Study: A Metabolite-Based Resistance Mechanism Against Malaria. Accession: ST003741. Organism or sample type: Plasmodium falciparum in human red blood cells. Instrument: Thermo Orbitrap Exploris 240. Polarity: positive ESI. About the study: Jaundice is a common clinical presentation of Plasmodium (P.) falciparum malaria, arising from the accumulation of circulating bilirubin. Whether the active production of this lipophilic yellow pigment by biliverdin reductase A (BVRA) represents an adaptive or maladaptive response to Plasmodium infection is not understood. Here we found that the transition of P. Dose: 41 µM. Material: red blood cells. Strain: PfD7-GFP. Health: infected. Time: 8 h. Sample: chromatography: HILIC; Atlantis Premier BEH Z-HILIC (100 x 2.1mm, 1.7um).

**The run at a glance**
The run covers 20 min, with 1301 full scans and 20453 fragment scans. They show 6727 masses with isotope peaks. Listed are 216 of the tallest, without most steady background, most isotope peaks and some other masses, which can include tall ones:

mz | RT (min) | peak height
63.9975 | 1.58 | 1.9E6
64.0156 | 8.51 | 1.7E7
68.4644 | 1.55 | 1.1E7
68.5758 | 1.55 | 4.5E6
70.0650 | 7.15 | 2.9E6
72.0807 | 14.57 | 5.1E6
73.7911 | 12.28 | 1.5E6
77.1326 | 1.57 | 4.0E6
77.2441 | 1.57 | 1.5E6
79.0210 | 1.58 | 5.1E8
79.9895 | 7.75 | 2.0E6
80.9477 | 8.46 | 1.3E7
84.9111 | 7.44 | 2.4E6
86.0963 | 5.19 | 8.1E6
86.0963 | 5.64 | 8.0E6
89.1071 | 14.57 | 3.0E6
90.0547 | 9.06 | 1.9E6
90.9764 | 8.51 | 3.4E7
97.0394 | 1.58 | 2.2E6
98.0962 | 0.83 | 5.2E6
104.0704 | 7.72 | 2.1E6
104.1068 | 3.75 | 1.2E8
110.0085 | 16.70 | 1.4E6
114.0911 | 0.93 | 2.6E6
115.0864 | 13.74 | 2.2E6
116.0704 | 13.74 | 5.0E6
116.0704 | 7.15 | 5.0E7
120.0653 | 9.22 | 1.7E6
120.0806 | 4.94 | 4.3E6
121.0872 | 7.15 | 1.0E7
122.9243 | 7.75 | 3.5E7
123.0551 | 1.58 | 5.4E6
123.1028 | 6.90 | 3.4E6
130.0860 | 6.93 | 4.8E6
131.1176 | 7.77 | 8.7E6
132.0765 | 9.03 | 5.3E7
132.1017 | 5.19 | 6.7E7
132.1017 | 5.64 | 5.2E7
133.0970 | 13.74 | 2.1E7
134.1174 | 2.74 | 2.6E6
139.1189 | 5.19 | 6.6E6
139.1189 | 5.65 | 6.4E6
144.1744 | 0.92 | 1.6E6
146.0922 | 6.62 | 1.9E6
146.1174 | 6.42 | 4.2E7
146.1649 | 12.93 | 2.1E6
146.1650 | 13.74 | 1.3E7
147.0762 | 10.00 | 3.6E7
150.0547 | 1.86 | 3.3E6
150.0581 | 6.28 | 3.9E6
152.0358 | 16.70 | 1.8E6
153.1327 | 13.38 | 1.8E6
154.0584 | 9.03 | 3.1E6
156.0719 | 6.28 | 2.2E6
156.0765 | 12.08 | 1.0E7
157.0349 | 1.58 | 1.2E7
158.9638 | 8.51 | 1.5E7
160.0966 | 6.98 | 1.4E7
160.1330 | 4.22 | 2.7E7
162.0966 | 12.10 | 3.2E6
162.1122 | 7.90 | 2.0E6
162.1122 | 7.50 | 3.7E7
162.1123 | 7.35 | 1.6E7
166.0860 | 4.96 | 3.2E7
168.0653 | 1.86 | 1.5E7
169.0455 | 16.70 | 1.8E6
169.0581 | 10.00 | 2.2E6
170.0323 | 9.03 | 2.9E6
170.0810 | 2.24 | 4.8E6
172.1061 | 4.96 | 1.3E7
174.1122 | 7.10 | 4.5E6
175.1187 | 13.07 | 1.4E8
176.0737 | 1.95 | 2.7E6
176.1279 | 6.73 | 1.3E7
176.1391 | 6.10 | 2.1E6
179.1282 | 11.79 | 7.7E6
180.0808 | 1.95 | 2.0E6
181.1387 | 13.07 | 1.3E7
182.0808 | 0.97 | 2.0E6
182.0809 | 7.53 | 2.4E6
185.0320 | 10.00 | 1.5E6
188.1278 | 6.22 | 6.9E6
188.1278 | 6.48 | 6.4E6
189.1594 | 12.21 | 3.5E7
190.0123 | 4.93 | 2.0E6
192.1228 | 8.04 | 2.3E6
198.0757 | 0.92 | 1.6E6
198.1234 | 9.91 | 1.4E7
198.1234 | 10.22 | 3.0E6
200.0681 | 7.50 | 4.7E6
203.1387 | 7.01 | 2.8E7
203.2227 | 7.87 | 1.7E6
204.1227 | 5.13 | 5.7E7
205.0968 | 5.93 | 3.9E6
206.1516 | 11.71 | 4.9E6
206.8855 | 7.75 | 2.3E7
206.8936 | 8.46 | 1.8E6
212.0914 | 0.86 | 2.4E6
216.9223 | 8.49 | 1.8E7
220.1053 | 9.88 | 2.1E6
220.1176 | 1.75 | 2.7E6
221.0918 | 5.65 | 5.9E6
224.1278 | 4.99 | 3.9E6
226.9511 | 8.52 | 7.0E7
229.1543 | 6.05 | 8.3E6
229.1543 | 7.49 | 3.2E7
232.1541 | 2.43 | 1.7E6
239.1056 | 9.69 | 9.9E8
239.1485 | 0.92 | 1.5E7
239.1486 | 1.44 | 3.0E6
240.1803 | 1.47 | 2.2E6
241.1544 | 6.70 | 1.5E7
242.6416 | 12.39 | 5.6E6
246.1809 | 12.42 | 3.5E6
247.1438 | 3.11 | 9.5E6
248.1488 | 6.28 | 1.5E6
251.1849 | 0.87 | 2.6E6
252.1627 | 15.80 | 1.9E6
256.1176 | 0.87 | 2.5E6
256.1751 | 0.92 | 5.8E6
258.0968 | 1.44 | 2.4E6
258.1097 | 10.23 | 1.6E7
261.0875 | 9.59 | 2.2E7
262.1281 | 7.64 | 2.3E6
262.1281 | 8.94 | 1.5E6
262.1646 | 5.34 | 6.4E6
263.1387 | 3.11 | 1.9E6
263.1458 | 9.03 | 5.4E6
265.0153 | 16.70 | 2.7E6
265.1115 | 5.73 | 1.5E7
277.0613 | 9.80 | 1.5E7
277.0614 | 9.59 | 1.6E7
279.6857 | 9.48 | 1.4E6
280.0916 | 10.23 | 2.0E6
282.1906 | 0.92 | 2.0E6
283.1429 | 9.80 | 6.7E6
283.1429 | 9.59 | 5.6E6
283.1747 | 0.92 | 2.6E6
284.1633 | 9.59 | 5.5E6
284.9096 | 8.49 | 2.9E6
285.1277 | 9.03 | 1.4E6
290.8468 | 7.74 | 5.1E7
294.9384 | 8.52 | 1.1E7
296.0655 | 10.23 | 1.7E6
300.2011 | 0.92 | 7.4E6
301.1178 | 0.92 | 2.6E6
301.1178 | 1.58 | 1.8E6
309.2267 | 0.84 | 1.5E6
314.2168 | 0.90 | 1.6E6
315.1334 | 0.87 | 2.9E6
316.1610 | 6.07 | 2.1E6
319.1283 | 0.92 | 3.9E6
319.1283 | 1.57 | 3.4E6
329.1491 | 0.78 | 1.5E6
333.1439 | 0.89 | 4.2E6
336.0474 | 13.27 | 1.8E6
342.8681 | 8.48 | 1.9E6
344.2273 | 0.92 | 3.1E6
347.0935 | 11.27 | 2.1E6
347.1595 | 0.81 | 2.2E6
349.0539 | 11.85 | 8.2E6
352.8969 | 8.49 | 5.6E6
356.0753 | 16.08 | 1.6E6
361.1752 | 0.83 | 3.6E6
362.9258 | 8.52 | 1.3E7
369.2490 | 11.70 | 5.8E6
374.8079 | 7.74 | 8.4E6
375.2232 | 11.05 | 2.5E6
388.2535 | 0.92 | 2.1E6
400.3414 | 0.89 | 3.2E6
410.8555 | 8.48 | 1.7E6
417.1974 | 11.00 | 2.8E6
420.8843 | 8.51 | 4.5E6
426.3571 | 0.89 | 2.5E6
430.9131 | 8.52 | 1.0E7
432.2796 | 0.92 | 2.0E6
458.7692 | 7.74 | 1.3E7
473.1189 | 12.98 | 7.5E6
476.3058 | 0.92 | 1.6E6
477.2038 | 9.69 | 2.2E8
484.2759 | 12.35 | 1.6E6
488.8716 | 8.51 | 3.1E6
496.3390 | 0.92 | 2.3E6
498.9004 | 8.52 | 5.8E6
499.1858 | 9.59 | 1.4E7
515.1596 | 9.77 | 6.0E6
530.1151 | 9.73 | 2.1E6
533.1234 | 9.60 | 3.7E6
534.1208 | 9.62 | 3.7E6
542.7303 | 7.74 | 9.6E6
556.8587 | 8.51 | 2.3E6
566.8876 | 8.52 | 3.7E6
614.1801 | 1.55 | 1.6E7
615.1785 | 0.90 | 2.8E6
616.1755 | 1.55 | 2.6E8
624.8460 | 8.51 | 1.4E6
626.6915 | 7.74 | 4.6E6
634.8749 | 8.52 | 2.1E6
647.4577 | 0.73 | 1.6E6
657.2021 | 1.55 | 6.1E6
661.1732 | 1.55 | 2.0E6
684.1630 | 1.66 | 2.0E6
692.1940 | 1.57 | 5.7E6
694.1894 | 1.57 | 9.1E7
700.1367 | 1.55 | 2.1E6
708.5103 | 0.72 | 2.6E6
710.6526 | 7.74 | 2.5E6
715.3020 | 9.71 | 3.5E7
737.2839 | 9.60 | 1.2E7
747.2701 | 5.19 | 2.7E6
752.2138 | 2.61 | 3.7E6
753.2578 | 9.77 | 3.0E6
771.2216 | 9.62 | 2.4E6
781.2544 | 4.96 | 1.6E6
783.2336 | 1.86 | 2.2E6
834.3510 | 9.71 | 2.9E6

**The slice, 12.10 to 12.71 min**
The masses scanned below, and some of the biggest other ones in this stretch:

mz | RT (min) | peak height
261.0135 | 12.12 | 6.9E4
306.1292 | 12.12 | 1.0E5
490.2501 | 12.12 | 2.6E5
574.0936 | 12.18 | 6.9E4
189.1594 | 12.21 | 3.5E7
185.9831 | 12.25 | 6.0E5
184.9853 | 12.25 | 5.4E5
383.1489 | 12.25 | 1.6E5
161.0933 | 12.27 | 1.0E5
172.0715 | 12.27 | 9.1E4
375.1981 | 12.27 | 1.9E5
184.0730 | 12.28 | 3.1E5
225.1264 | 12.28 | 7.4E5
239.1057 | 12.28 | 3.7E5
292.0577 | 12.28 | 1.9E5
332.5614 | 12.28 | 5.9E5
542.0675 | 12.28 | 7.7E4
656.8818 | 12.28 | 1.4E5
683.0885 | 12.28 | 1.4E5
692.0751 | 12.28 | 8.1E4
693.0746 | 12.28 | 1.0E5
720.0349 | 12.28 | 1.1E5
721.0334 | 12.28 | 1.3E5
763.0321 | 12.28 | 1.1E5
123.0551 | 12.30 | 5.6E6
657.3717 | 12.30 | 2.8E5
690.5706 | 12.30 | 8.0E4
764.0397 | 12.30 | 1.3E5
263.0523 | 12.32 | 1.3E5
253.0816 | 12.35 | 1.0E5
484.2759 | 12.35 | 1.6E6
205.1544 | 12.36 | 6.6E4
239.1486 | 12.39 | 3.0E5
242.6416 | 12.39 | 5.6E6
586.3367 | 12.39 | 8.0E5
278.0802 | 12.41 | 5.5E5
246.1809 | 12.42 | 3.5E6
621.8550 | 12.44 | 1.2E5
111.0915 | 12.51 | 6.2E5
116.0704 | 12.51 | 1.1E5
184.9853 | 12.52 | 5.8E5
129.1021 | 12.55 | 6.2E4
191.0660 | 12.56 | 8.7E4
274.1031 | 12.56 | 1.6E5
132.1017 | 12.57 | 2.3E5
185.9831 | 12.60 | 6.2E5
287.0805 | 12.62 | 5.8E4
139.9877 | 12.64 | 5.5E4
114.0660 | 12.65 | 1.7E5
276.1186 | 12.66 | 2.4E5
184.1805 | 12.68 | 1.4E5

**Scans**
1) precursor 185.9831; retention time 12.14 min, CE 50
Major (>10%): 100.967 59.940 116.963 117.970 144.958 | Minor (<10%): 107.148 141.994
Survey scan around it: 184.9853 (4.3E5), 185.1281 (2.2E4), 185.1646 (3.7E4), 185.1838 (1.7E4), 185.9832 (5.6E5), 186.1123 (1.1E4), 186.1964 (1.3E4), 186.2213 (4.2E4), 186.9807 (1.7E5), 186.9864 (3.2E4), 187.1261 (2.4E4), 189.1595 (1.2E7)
Reads as inorganic or metal-containing ion. Estimated probability 0.80.

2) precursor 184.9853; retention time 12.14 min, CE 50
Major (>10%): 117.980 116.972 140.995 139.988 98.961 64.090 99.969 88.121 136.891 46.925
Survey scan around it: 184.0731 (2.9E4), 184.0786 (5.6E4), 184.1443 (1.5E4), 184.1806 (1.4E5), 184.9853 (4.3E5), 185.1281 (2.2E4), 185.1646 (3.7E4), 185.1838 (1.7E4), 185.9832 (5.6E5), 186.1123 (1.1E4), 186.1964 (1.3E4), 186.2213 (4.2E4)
Reads as inorganic or metal-containing ion. Estimated probability 0.80.

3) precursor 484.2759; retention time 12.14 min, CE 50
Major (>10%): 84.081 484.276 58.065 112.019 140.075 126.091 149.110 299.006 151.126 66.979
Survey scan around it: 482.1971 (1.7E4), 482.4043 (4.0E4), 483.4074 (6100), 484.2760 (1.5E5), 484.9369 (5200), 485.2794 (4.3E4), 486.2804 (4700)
No confident match or formula.

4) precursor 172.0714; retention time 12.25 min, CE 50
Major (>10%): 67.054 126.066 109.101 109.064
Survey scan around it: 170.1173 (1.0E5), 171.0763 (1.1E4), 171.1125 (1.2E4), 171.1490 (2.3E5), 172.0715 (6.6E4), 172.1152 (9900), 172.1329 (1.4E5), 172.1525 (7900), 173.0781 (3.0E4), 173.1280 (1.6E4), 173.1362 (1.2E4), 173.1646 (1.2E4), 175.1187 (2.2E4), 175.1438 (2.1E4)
Ion C6H10N3O3+, likely [M+H]+ of C6H9N3O3; structure open. Estimated probability 0.75. The spectrum may be mixed.
Structure candidates for C6H9N3O3 [M+H]+, most likely first: 2-amino-3-(1-hydroxyimidazol-4-yl)propanoic acid, NC(Cc1cn(O)cn1)C(=O)O: 0.05; 2-amino-3-(3-hydroxyimidazol-4-yl)propanoic acid, NC(Cc1cncn1O)C(=O)O: 0.04; 2-amino-3-(4-hydroxy-1H-imidazol-5-yl)propanoic acid, NC(Cc1[nH]cnc1O)C(=O)O: 0.04; not listed: 0.87
Annotated peaks: m/z 67.054 C5H7+; m/z 109.064 C5H7N3+•; m/z 126.066 C5H8N3O+ (CH2O2 lost)

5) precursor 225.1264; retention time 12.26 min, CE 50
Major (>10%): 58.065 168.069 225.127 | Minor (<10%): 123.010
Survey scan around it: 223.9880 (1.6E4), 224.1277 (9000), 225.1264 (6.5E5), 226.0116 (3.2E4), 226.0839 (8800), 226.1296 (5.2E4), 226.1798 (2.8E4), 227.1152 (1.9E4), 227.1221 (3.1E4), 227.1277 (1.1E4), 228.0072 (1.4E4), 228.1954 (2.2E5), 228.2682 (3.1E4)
The ion is C8H21N2O3S+. Estimated probability 1.00. Class: Organic sulfonic acids and derivatives.
Annotated peaks: m/z 58.065 C3H8N+; m/z 168.069 C5H14NO3S+ (C3H7N lost); m/z 225.127 precursor

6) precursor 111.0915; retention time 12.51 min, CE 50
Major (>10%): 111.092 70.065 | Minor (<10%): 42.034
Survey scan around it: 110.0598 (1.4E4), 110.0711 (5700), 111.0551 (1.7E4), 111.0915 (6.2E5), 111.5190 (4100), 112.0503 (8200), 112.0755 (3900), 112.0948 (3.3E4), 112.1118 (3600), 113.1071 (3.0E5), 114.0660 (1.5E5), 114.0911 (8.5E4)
The ion is C6H11N2+. A better scan would help confirm this. Estimated probability 0.97.
Annotated peaks: m/z 42.034 C2H4N+ (C4H7N lost); m/z 70.065 C4H8N+ (C2H3N lost); m/z 111.092 precursor

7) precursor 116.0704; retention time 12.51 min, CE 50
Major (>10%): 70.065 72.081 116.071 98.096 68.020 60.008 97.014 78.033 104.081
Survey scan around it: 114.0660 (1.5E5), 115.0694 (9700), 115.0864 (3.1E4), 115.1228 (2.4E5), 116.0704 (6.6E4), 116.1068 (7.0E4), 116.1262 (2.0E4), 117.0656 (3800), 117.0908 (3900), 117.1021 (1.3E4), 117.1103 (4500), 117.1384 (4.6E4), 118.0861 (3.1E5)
Tentatively Proline, O=C(O)C1CCCN1 (C5H9NO2, [M+H]+). Estimated probability 0.50. The spectrum may be mixed.
Structure candidates for C5H9NO2 [M+H]+, most likely first: Proline, O=C(O)C1CCCN1: 0.50; Allylglycine, C=CCC(N)C(=O)O: 0.03; not listed: 0.47
Annotated peaks: m/z 60.008 CH2NO2+ (C4H8 lost); m/z 70.065 C4H8N+ (CH2O2 lost); m/z 72.081 C4H10N+ (CO2 lost); m/z 116.071 precursor

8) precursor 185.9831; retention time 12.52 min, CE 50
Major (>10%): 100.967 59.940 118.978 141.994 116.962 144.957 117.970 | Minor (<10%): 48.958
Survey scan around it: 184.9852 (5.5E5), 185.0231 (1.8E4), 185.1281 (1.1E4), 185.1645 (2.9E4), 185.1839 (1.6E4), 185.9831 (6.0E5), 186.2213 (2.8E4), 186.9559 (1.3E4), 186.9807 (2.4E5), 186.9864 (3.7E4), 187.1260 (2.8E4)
Reads as inorganic or metal-containing ion. Estimated probability 0.80.

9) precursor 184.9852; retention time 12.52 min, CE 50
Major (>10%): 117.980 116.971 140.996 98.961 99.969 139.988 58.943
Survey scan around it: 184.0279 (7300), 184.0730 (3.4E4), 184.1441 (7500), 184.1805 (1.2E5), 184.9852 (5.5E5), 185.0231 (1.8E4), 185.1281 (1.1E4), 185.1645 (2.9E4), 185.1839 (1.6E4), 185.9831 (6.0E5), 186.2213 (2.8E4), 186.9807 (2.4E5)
Reads as inorganic or metal-containing ion. Estimated probability 0.80.

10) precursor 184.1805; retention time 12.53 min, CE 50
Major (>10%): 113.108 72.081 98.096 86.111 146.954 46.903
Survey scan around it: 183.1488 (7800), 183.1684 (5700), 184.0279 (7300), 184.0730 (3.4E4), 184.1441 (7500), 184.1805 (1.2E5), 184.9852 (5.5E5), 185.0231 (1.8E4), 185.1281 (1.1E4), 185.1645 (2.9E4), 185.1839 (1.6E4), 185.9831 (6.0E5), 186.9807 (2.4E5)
Ion C10H22N3+, likely [M+H]+ of C10H21N3; structure open. Estimated probability 0.86.
Structure candidates for C10H21N3 [M+H]+, most likely first: N'-(3,4,5,6-tetrahydro-2H-azepin-7-yl)butane-1,4-diamine, NCCCCNC1=NCCCCC1: 0.17; not listed: 0.83
Annotated peaks: m/z 72.081 C4H10N+; m/z 98.096 C6H12N+ (C4H10N2 lost); m/z 113.108 C6H13N2+ (C4H9N lost)

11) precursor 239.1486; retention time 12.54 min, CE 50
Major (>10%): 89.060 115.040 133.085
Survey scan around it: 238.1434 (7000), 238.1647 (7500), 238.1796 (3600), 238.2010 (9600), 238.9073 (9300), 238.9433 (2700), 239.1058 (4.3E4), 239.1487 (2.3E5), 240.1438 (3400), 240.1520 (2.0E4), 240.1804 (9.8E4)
Likely pentaethylene glycol, OCCOCCOCCOCCOCCO (C10H22O6, [M+H]+). Estimated probability 0.85. Class: Organooxygen compounds.
Structure candidates for C10H22O6 [M+H]+, most likely first: pentaethylene glycol, OCCOCCOCCOCCOCCO: 0.85; not listed: 0.15
Annotated peaks: m/z 89.060 C4H9O2+ (piece *CCOCCO); m/z 133.085 C6H13O3+ (piece *CCOCCOCCO)

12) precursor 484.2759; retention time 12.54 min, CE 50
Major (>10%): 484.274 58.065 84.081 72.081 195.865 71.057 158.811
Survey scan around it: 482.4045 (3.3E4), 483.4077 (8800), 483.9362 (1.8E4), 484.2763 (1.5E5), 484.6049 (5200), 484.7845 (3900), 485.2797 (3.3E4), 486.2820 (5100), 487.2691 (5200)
Unassigned.

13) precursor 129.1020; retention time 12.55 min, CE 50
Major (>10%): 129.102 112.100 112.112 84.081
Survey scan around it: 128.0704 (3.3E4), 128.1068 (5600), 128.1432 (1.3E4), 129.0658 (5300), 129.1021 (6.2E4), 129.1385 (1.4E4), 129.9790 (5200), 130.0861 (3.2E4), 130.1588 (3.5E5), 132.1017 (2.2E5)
Ion C6H13N2O+, likely [M+H]+ of C6H12N2O; structure open. Estimated probability 0.88.
Structure candidates for C6H12N2O [M+H]+, most likely first: 1-oxido-4-aza-1-azoniabicyclo[2.2.2]octane, [O-][N+]12CCN(CC1)CC2: 0.23; NC1CCCCNC1=O: 0.05; not listed: 0.72
Annotated peaks: m/z 84.081 C5H10N+ (CH3NO lost); m/z 129.102 precursor

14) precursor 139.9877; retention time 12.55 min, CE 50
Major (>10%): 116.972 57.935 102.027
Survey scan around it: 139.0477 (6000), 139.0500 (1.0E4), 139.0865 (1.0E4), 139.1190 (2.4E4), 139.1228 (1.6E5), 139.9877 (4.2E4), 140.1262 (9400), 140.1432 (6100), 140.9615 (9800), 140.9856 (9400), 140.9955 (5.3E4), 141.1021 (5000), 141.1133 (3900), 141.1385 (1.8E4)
Reads as inorganic or metal-containing ion. A better scan would help confirm this. Estimated probability 0.78.

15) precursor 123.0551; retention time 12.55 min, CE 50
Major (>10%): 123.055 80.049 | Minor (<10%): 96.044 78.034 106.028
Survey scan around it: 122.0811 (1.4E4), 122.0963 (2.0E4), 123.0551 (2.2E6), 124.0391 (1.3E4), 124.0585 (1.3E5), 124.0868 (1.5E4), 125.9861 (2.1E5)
Likely Nicotinamide, NC(=O)c1cccnc1 (C6H6N2O, [M+H]+). Estimated probability 0.71. Class: Pyridines and derivatives.
Structure candidates for C6H6N2O [M+H]+, most likely first: Nicotinamide, NC(=O)c1cccnc1: 0.71; not listed: 0.29
Annotated peaks: m/z 78.034 C5H4N+ (CH3NO lost); m/z 80.049 C5H6N+ (HNCO lost); m/z 96.044 C5H6NO+ (HCN lost); m/z 106.028 C6H4NO+ (NH3 lost); m/z 123.055 precursor

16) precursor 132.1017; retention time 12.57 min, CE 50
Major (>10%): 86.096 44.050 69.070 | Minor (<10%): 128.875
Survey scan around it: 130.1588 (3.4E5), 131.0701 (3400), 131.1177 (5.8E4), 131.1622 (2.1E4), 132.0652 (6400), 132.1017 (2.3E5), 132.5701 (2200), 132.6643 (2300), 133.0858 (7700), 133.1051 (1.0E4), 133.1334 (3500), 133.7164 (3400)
[M+H]+ of C6H13NO2; probably Leucine, CC(C)CC(N)C(=O)O or a near isomer. Estimated probability 0.82. Class: Carboxylic acids and derivatives.
Annotated peaks: m/z 44.050 C2H6N+ (C4H8O2 lost); m/z 69.070 C5H9+ (CH5NO2 lost); m/z 86.096 C5H12N+ (CH2O2 lost)

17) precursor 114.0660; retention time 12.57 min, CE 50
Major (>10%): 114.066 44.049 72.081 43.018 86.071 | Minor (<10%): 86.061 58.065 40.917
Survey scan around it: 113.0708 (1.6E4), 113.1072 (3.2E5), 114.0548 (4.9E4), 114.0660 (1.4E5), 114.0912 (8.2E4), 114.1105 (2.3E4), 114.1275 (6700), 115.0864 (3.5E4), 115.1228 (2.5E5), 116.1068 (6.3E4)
Likely Creatinine, CN1CC(=O)NC1=N (C4H7N3O, [M+H]+). Estimated probability 0.87. Class: Carboxylic acids and derivatives. The spectrum may be mixed.
Structure candidates for C4H7N3O [M+H]+, most likely first: Creatinine, CN1CC(=O)NC1=N: 0.87; not listed: 0.13
Annotated peaks: m/z 43.018 C2H3O+ (C2H5N3 lost); m/z 44.049 C2H6N+ (C2H2N2O lost); m/z 58.065 C3H8N+ (CN2O lost); m/z 86.071 C3H8N3+ (CO lost); m/z 114.066 precursor

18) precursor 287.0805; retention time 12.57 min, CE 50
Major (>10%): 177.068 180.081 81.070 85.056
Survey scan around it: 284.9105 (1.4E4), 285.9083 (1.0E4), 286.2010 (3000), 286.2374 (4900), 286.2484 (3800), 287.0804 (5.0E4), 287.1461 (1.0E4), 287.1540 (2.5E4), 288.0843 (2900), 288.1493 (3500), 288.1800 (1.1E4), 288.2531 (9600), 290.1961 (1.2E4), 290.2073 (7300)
Tentatively CCC1(COP(C)(=O)OC)COP(C)(=O)OC1 (C9H20O6P2, [M+H]+). Estimated probability 0.59.
Structure candidates for C9H20O6P2 [M+H]+, most likely first: CCC1(COP(C)(=O)OC)COP(C)(=O)OC1: 0.59; COP1(=O)OC(C)(P(=O)(OC)OC)CC1(C)C: 0.03; not listed: 0.38
Annotated peaks: m/z 81.070 C6H9+; m/z 177.068 C7H14O3P+

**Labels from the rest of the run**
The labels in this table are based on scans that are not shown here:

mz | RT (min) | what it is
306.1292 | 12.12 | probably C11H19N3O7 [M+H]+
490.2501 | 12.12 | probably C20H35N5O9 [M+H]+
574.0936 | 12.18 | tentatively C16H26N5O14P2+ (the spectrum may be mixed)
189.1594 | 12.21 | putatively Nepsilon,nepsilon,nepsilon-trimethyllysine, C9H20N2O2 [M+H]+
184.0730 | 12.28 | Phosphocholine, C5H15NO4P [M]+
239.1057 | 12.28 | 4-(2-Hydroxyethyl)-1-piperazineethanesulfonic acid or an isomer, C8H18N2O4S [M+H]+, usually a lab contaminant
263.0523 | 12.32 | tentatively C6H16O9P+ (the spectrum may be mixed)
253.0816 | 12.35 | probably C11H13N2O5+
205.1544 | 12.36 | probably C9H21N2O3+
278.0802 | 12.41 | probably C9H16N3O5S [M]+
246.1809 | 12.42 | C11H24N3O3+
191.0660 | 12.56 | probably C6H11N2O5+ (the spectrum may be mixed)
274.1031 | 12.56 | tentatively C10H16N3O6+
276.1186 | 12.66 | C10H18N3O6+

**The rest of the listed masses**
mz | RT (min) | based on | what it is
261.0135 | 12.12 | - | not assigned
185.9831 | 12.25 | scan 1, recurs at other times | probably an inorganic or metal-containing ion (perhaps background, or a peak's tail)
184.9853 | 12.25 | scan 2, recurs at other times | probably an inorganic or metal-containing ion (perhaps background, or a peak's tail)
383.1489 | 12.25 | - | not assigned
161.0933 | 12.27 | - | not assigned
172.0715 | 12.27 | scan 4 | probably C6H9N3O3 [M+H]+ (the spectrum may be mixed)
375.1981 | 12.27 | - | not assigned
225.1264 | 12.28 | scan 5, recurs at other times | C8H21N2O3S+ (perhaps background, or a peak's tail)
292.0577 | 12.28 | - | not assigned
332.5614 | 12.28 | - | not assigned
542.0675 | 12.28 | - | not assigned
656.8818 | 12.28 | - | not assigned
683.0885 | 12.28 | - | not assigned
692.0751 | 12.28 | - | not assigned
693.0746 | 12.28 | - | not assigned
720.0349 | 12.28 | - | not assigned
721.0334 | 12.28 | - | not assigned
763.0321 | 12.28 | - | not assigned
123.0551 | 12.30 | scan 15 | likely Nicotinamide, C6H6N2O [M+H]+
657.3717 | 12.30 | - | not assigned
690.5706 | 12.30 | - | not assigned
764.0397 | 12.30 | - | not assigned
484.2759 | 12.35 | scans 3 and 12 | not assigned
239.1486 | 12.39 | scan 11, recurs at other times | likely pentaethylene glycol, C10H22O6 [M+H]+, usually a lab contaminant (perhaps background, or a peak's tail)
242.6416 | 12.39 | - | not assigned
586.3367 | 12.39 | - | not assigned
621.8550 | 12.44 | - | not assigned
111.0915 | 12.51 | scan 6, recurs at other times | probably C6H11N2+ (perhaps background, or a peak's tail)
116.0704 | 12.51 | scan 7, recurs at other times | tentatively Proline, C5H9NO2 [M+H]+ (the spectrum may be mixed) (perhaps background, or a peak's tail)
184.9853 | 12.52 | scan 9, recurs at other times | probably an inorganic or metal-containing ion (perhaps background, or a peak's tail)
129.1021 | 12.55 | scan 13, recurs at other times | probably C6H12N2O [M+H]+ (perhaps background, or a peak's tail)
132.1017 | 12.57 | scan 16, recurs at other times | likely Leucine or an isomer, C6H13NO2 [M+H]+ (perhaps background, or a peak's tail)
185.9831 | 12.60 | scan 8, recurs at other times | probably an inorganic or metal-containing ion (perhaps background, or a peak's tail)
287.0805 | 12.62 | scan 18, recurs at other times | tentatively CCC1(COP(C)(=O)OC)COP(C)(=O)OC1, C9H20O6P2 [M+H]+, usually a lab contaminant (perhaps background, or a peak's tail)
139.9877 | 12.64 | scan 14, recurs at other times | probably an inorganic or metal-containing ion (perhaps background, or a peak's tail)
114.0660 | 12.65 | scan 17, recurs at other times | likely Creatinine, C4H7N3O [M+H]+ (the spectrum may be mixed) (perhaps background, or a peak's tail)
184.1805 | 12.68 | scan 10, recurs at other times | probably C10H21N3 [M+H]+ (perhaps background, or a peak's tail)